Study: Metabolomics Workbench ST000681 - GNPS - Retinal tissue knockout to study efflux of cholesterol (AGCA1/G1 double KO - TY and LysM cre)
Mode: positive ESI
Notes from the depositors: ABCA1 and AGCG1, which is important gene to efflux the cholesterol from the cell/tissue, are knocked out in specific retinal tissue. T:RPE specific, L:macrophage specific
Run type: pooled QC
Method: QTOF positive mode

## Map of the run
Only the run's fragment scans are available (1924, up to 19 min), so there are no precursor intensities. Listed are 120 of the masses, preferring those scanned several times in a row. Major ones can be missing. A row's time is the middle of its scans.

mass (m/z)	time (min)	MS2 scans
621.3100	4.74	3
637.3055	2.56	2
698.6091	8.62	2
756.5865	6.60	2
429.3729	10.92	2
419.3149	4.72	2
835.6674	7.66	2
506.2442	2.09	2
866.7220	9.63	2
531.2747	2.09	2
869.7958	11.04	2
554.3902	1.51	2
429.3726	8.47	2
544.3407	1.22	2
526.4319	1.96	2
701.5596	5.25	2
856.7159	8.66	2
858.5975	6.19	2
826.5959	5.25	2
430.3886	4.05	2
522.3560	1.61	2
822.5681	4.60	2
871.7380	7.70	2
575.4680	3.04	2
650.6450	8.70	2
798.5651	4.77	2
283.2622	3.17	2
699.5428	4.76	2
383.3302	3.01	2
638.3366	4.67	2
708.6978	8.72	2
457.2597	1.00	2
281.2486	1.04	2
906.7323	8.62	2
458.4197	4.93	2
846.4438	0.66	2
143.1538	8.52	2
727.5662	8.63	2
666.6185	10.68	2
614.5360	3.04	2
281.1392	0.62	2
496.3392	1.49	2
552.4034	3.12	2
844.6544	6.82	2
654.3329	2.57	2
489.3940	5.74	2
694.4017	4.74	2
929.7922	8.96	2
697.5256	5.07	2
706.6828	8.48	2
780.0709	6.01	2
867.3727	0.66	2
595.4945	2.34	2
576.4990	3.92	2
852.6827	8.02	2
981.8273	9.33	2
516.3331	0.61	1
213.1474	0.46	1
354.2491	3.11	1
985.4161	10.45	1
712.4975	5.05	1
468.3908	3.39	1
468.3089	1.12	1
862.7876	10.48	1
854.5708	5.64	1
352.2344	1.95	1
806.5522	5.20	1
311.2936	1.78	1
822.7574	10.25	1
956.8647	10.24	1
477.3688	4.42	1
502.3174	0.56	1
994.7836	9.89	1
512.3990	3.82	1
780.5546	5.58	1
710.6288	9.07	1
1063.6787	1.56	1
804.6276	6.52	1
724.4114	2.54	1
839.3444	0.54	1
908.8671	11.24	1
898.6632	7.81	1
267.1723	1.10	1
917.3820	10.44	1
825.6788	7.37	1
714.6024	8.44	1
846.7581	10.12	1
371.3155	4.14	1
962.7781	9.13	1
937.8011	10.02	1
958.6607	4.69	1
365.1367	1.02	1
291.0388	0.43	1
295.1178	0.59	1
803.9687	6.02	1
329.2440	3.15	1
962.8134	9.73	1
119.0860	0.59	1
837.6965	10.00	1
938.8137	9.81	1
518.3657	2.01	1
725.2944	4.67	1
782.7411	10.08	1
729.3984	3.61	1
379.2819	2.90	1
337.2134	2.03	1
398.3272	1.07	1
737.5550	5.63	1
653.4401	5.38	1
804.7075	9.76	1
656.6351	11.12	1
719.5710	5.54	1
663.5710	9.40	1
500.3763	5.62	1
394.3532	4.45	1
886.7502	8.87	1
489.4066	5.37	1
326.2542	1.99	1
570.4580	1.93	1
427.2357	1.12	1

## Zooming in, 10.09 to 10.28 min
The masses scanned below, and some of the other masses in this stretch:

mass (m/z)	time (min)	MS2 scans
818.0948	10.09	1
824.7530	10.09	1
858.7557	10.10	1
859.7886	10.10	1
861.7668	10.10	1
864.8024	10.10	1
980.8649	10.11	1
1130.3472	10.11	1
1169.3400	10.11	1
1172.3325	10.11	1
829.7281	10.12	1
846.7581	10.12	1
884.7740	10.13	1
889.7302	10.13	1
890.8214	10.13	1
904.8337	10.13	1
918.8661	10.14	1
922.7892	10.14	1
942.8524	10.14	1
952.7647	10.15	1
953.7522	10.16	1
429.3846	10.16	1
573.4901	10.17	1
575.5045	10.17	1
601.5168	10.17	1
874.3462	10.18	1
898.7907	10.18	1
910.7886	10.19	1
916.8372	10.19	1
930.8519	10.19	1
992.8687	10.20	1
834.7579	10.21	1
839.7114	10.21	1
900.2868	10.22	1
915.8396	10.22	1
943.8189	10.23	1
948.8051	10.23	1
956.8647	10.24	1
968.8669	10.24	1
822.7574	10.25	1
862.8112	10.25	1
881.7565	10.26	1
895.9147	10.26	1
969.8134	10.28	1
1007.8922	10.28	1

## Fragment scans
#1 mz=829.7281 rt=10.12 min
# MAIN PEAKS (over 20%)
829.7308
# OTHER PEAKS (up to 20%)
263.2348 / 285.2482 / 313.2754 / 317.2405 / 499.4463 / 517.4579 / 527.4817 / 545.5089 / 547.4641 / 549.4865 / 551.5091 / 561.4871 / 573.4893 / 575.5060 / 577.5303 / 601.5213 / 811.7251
Likely formula C53H96O6 ([M+H]+, ion C53H97O6+). Estimated probability 0.96. Class: Glycerolipids.
Peak assignments: 829.7308 C53H97O6+ precursor; 601.5213 C39H69O4+; 575.5060 C37H67O4+; 573.4893 C37H65O4+; 561.4871 C36H65O4+; 549.4865 C35H65O4+; 527.4817 C36H63O2+; 517.4579 C34H61O3+; 313.2754 C19H37O3+; 263.2348 C18H31O+

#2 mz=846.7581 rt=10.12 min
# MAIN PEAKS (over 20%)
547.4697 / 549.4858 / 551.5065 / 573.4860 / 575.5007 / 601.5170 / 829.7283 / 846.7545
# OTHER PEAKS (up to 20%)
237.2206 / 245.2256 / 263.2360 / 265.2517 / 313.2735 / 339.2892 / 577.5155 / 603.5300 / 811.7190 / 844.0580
Elutes with scan 1, and together they fit one molecule, C53H96O6, as [M+H]+ there and [M+NH4]+ here. Level 3: TG 50:3 | C53H96O6 | [M+NH4]+.
Peak assignments: 846.7545 C53H100NO6+ precursor; 829.7283 C53H97O6+ (NH3 lost); 811.7190 C53H95O5+ (H2O + NH3 lost); 603.5300 C39H71O4+; 601.5170 C39H69O4+; 577.5155 C37H69O4+; 575.5007 C37H67O4+; 573.4860 C37H65O4+; 551.5065 C35H67O4+; 549.4858 C35H65O4+; 547.4697 C35H63O4+; 339.2892 C21H39O3+; 313.2735 C19H37O3+; 265.2517 C18H33O+; 263.2360 C18H31O+; 245.2256 C18H29+; 237.2206 C16H29O+

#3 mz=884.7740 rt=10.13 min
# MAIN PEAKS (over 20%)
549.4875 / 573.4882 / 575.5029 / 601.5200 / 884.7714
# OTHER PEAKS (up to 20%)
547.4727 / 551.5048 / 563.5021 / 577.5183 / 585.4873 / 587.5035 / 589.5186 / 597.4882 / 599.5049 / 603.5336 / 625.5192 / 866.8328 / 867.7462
[M+NH4]+ of TG 53:5, C56H98O6 (rule-based lipid annotation). Only the total of carbons and double bonds is known.
Peak assignments: 884.7714 C56H102NO6+ precursor; 867.7462 C56H99O6+ (NH3 lost); 625.5192 C41H69O4+; 603.5336 C39H71O4+; 601.5200 C39H69O4+; 599.5049 C39H67O4+; 597.4882 C39H65O4+; 589.5186 C38H69O4+; 587.5035 C38H67O4+; 585.4873 C38H65O4+; 577.5183 C37H69O4+; 575.5029 C37H67O4+; 573.4882 C37H65O4+; 563.5021 C36H67O4+; 551.5048 C35H67O4+; 549.4875 C35H65O4+; 547.4727 C35H63O4+

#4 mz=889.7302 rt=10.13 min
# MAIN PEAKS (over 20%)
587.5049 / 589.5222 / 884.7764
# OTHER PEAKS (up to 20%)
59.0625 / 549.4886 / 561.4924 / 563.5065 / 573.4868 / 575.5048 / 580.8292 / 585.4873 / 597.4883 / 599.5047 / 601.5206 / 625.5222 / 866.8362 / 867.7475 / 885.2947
Appears at about the same time as scan 3, and together they fit one molecule, C56H98O6, as [M+NH4]+ there and [M+Na]+ here. That would make the ion C56H98NaO6+.

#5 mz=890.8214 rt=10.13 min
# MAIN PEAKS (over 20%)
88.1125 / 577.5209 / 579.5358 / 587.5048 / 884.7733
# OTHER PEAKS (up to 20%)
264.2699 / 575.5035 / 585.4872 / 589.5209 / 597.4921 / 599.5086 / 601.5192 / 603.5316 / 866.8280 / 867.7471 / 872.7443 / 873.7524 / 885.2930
Precursor ion composition C56H108NO6+; no structure assigned.
Peak assignments: 603.5316 C39H71O4+; 589.5209 C38H69O4+; 579.5358 C37H71O4+; 577.5209 C37H69O4+; 575.5035 C37H67O4+; 264.2699 C18H34N+; 88.1125 C5H14N+

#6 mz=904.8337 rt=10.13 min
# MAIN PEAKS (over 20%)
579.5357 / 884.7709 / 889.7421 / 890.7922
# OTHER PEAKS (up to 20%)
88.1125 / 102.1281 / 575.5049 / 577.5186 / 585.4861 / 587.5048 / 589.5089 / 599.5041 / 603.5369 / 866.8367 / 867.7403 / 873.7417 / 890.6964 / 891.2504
Best ion formula, uncertain: C57H110NO6+.

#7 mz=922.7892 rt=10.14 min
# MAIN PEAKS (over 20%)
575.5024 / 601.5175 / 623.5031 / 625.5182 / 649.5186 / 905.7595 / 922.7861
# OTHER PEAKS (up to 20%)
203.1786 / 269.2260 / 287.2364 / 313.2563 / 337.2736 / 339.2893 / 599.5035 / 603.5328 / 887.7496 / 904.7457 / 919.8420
Level 3: TG 56:7 | C59H100O6 | [M+NH4]+.
Peak assignments: 922.7861 C59H104NO6+ precursor; 905.7595 C59H101O6+ (NH3 lost); 887.7496 C59H99O5+ (H2O + NH3 lost); 649.5186 C43H69O4+; 625.5182 C41H69O4+; 623.5031 C41H67O4+; 603.5328 C39H71O4+; 601.5175 C39H69O4+; 599.5035 C39H67O4+; 575.5024 C37H67O4+; 339.2893 C21H39O3+; 337.2736 C21H37O3+; 287.2364 C20H31O+; 269.2260 C20H29+; 203.1786 C15H23+

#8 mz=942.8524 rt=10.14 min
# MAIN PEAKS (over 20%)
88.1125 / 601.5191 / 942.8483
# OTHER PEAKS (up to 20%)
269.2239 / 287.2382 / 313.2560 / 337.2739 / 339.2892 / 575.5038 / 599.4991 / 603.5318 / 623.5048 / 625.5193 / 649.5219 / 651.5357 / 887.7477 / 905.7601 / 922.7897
Composition C60H112NO6+; not identified further. Estimated probability 0.94. Class: Glycerolipids.
Peak assignments: 942.8483 C60H112NO6+ precursor; 649.5219 C39H71NO6+•; 603.5318 C39H71O4+; 601.5191 C39H69O4+; 599.4991 C39H67O4+; 575.5038 C37H67O4+; 339.2892 C21H39O3+; 337.2739 C21H37O3+; 287.2382 C20H31O+

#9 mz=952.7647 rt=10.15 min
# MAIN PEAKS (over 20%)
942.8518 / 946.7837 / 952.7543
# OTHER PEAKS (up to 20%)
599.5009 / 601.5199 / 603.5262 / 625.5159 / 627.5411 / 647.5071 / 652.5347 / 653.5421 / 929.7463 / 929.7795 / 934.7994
Best ion formula, uncertain: C57H103NNaO8+. Another ion of the same compound would help confirm this.

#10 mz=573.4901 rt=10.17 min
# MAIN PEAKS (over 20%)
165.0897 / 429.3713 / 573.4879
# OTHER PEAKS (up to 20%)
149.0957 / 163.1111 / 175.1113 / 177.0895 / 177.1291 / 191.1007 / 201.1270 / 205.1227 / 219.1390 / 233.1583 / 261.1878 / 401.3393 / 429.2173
Tentative formulas, best first: C37H65O4+, score 0.78. Top candidate: [M+H]+ of C37H64O4. Under C37H65O4+: peaks explained: 429.3713 C29H49O2+, 205.1227 C13H17O2+, 177.0895 C11H13O2+, 165.0897 C10H13O2+, 163.1111 C11H15O+, 149.0957 C10H13O+.

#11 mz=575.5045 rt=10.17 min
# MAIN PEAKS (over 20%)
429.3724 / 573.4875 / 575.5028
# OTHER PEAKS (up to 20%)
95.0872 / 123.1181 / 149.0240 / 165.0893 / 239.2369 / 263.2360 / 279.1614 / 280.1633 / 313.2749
Best ion formula, uncertain: C37H67O4+.

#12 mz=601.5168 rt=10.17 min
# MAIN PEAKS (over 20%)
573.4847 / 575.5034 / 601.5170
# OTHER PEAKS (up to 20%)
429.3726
Tentative formulas, best first: C39H69O4+, score 0.15; C37H70NaO4+, score 0.09. Losses from the precursor: C2H4 to 573.4847.

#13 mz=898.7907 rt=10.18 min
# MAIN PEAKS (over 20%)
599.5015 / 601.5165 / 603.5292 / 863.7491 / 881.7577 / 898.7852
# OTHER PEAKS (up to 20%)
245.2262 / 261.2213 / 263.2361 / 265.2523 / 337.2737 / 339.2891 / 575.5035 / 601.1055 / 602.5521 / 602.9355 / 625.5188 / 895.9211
triacylglycerol; TG 54:5; C57H100O6; [M+NH4]+. Only the total of carbons and double bonds is known.
Peak assignments: 898.7852 C57H104NO6+ precursor; 881.7577 C57H101O6+ (NH3 lost); 863.7491 C57H99O5+ (H2O + NH3 lost); 625.5188 C41H69O4+; 602.5521 C39H72NO3+; 601.5165 C39H69O4+; 599.5015 C39H67O4+; 575.5035 C37H67O4+; 339.2891 C21H39O3+; 337.2737 C21H37O3+; 265.2523 C18H33O+; 263.2361 C18H31O+; 261.2213 C18H29O+; 245.2262 C18H29+

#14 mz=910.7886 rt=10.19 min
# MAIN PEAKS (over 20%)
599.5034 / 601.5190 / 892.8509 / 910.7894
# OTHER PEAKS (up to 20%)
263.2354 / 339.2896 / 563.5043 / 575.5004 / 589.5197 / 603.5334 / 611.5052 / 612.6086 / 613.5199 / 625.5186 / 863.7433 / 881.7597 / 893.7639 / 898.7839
Lipid: TG 55:6 (C58H100O6, [M+NH4]+). Sum composition; the individual chains are not resolved.
Peak assignments: 910.7894 C58H104NO6+ precursor; 893.7639 C58H101O6+ (NH3 lost); 881.7597 C57H101O6+ (CH3N lost); 625.5186 C41H69O4+; 603.5334 C39H71O4+; 601.5190 C39H69O4+; 599.5034 C39H67O4+; 589.5197 C38H69O4+

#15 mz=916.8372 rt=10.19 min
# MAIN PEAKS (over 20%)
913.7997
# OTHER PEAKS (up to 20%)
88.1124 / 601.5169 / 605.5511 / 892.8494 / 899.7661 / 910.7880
Best ion formula, uncertain: C58H110NO6+. Some main peaks are unassigned, so the spectrum may be mixed.

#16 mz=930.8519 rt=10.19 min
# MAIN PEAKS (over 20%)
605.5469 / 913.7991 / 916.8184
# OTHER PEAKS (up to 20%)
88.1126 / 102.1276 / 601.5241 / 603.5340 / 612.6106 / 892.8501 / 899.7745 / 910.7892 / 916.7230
Composition C59H112NO6+; not identified further. Some main peaks are unassigned, so the spectrum may be mixed.

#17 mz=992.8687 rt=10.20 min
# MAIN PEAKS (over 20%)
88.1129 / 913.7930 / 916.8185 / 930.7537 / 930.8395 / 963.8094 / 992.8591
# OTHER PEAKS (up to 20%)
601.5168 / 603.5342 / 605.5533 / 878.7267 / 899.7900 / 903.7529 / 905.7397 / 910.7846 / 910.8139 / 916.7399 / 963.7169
Best ion formula, uncertain: C64H114NO6+. Estimated probability 0.56.
Peak assignments: 992.8591 C64H114NO6+ precursor; 930.8395 C63H110O4+•; 916.8185 C62H108O4+•; 913.7930 C62H105O4+; 910.7846 C58H104NO6+ (C6H10 lost); 878.7267 C56H96NO6+ (C8H18 lost); 603.5342 C39H71O4+; 601.5168 C39H69O4+

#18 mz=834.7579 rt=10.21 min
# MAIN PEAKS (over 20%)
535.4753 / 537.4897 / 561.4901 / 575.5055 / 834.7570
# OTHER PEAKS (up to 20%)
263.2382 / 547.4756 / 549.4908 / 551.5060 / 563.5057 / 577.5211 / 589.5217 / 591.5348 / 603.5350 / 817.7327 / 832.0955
Lipid: TG 49:2 (C52H96O6, [M+NH4]+).
Peak assignments: 834.7570 C52H100NO6+ precursor; 817.7327 C52H97O6+ (NH3 lost); 603.5350 C39H71O4+; 589.5217 C38H69O4+; 577.5211 C37H69O4+; 575.5055 C37H67O4+; 563.5057 C36H67O4+; 561.4901 C36H65O4+; 549.4908 C35H65O4+; 537.4897 C34H65O4+; 263.2382 C18H31O+

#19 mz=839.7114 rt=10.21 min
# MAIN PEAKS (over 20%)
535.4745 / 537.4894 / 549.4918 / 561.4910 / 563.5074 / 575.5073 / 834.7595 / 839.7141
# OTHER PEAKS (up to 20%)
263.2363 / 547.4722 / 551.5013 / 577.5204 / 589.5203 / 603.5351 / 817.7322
Comes out with scan 18, and the two masses fit one molecule, C52H96O6, as [M+NH4]+ there and [M+Na]+ here. The ion is then C52H96NaO6+.

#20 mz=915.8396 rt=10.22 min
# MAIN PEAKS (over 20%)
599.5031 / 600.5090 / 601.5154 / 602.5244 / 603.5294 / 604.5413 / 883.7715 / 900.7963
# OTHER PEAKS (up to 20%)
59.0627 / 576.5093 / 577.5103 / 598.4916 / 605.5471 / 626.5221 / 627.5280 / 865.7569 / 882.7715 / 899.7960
Likely formula C59H110O6 ([M+H]+, ion C59H111O6+). Estimated probability 0.93. Class: Glycerolipids.
Peak assignments: 605.5471 C39H73O4+; 604.5413 C39H72O4+•; 603.5294 C39H71O4+; 602.5244 C39H70O4+•; 601.5154 C39H69O4+; 600.5090 C39H68O4+•

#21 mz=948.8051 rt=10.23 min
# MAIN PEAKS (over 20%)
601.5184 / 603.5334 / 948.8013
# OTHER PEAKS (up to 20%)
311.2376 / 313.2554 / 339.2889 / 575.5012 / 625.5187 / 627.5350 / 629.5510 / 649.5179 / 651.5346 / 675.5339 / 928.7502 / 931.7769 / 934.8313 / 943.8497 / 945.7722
Level 3: TG 58:8 | C61H102O6 | [M+NH4]+.
Peak assignments: 948.8013 C61H106NO6+ precursor; 931.7769 C61H103O6+ (NH3 lost); 675.5339 C45H71O4+; 651.5346 C43H71O4+; 649.5179 C43H69O4+; 629.5510 C41H73O4+; 627.5350 C41H71O4+; 625.5187 C41H69O4+; 603.5334 C39H71O4+; 601.5184 C39H69O4+; 575.5012 C37H67O4+; 339.2889 C21H39O3+; 311.2376 C22H31O+

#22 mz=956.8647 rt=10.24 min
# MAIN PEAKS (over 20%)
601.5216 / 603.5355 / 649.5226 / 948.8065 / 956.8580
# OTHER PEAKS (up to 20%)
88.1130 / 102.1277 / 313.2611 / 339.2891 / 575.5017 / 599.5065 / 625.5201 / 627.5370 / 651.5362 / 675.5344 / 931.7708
Composition C61H114NO6+; not identified further. Estimated probability 0.94. Class: Glycerolipids.
Peak assignments: 956.8580 C61H114NO6+ precursor; 649.5226 C39H71NO6+•; 627.5370 C41H71O4+; 603.5355 C39H71O4+; 601.5216 C39H69O4+; 575.5017 C37H67O4+; 339.2891 C21H39O3+

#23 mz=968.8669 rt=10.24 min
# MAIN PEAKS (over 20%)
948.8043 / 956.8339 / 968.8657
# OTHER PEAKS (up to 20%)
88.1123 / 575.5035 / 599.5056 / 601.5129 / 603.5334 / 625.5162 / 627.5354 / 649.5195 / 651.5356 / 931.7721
Best ion formula, uncertain: C62H114NO6+.

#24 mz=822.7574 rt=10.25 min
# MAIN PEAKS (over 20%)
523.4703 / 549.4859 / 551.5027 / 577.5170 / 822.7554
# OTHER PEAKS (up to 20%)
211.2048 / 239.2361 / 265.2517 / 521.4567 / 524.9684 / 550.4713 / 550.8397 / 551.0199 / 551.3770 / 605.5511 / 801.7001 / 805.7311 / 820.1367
[M+NH4]+ of TG 48:1, C51H96O6 (rule-based lipid annotation).
Peak assignments: 822.7554 C51H100NO6+ precursor; 805.7311 C51H97O6+ (NH3 lost); 605.5511 C39H73O4+; 577.5170 C37H69O4+; 551.5027 C35H67O4+; 549.4859 C35H65O4+; 523.4703 C33H63O4+; 521.4567 C33H61O4+; 265.2517 C18H33O+; 239.2361 C16H31O+; 211.2048 C14H27O+

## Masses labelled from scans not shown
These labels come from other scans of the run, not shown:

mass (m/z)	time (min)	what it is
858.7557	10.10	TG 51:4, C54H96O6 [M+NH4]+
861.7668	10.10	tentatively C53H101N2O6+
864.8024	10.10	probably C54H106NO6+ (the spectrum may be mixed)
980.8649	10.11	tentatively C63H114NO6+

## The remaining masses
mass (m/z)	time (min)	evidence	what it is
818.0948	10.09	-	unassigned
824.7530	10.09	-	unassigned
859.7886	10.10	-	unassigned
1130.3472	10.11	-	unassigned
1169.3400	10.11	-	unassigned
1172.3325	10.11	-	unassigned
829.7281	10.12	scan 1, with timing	probably [M+H]+ of the molecule that gives 846.7581 (TG 50:3)
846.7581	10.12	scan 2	TG 50:3, C53H96O6 [M+NH4]+
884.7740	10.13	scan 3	TG 53:5, C56H98O6 [M+NH4]+
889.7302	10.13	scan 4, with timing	probably [M+Na]+ of the molecule that gives 884.7740 (TG 53:5)
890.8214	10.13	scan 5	C56H108NO6+
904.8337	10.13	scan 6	tentatively C57H110NO6+
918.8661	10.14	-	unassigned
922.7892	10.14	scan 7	TG 56:7, C59H100O6 [M+NH4]+
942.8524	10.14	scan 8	C60H112NO6+
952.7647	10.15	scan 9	tentatively C57H103NNaO8+
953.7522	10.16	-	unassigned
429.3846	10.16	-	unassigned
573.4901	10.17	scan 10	unassigned
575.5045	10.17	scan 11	tentatively C37H67O4+
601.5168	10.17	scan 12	unassigned
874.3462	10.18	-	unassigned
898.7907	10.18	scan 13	TG 54:5, C57H100O6 [M+NH4]+
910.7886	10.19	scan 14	TG 55:6, C58H100O6 [M+NH4]+
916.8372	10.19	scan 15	tentatively C58H110NO6+ (the spectrum may be mixed)
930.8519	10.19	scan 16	probably C59H112NO6+ (the spectrum may be mixed)
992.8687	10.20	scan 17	tentatively C64H114NO6+
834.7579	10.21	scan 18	TG 49:2, C52H96O6 [M+NH4]+
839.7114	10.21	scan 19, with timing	probably [M+Na]+ of the molecule that gives 834.7579 (TG 49:2)
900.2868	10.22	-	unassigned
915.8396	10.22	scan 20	probably C59H110O6 [M+H]+
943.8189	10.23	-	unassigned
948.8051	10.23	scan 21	TG 58:8, C61H102O6 [M+NH4]+
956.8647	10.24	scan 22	C61H114NO6+
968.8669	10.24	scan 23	tentatively C62H114NO6+
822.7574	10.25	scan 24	TG 48:1, C51H96O6 [M+NH4]+
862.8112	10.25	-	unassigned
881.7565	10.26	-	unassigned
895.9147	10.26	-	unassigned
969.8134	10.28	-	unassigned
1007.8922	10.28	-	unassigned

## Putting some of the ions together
- At 10.12 min, 2 masses probably come from one molecule, TG 50:3 (C53H96O6): 846.7581 [M+NH4]+ and 829.7281 [M+H]+.
- At 10.13 min, 2 masses probably come from one molecule, TG 53:5 (C56H98O6): 884.7740 [M+NH4]+ and 889.7302 [M+Na]+.
- At 10.21 min, 2 masses probably come from one molecule, TG 49:2 (C52H96O6): 834.7579 [M+NH4]+ and 839.7114 [M+Na]+.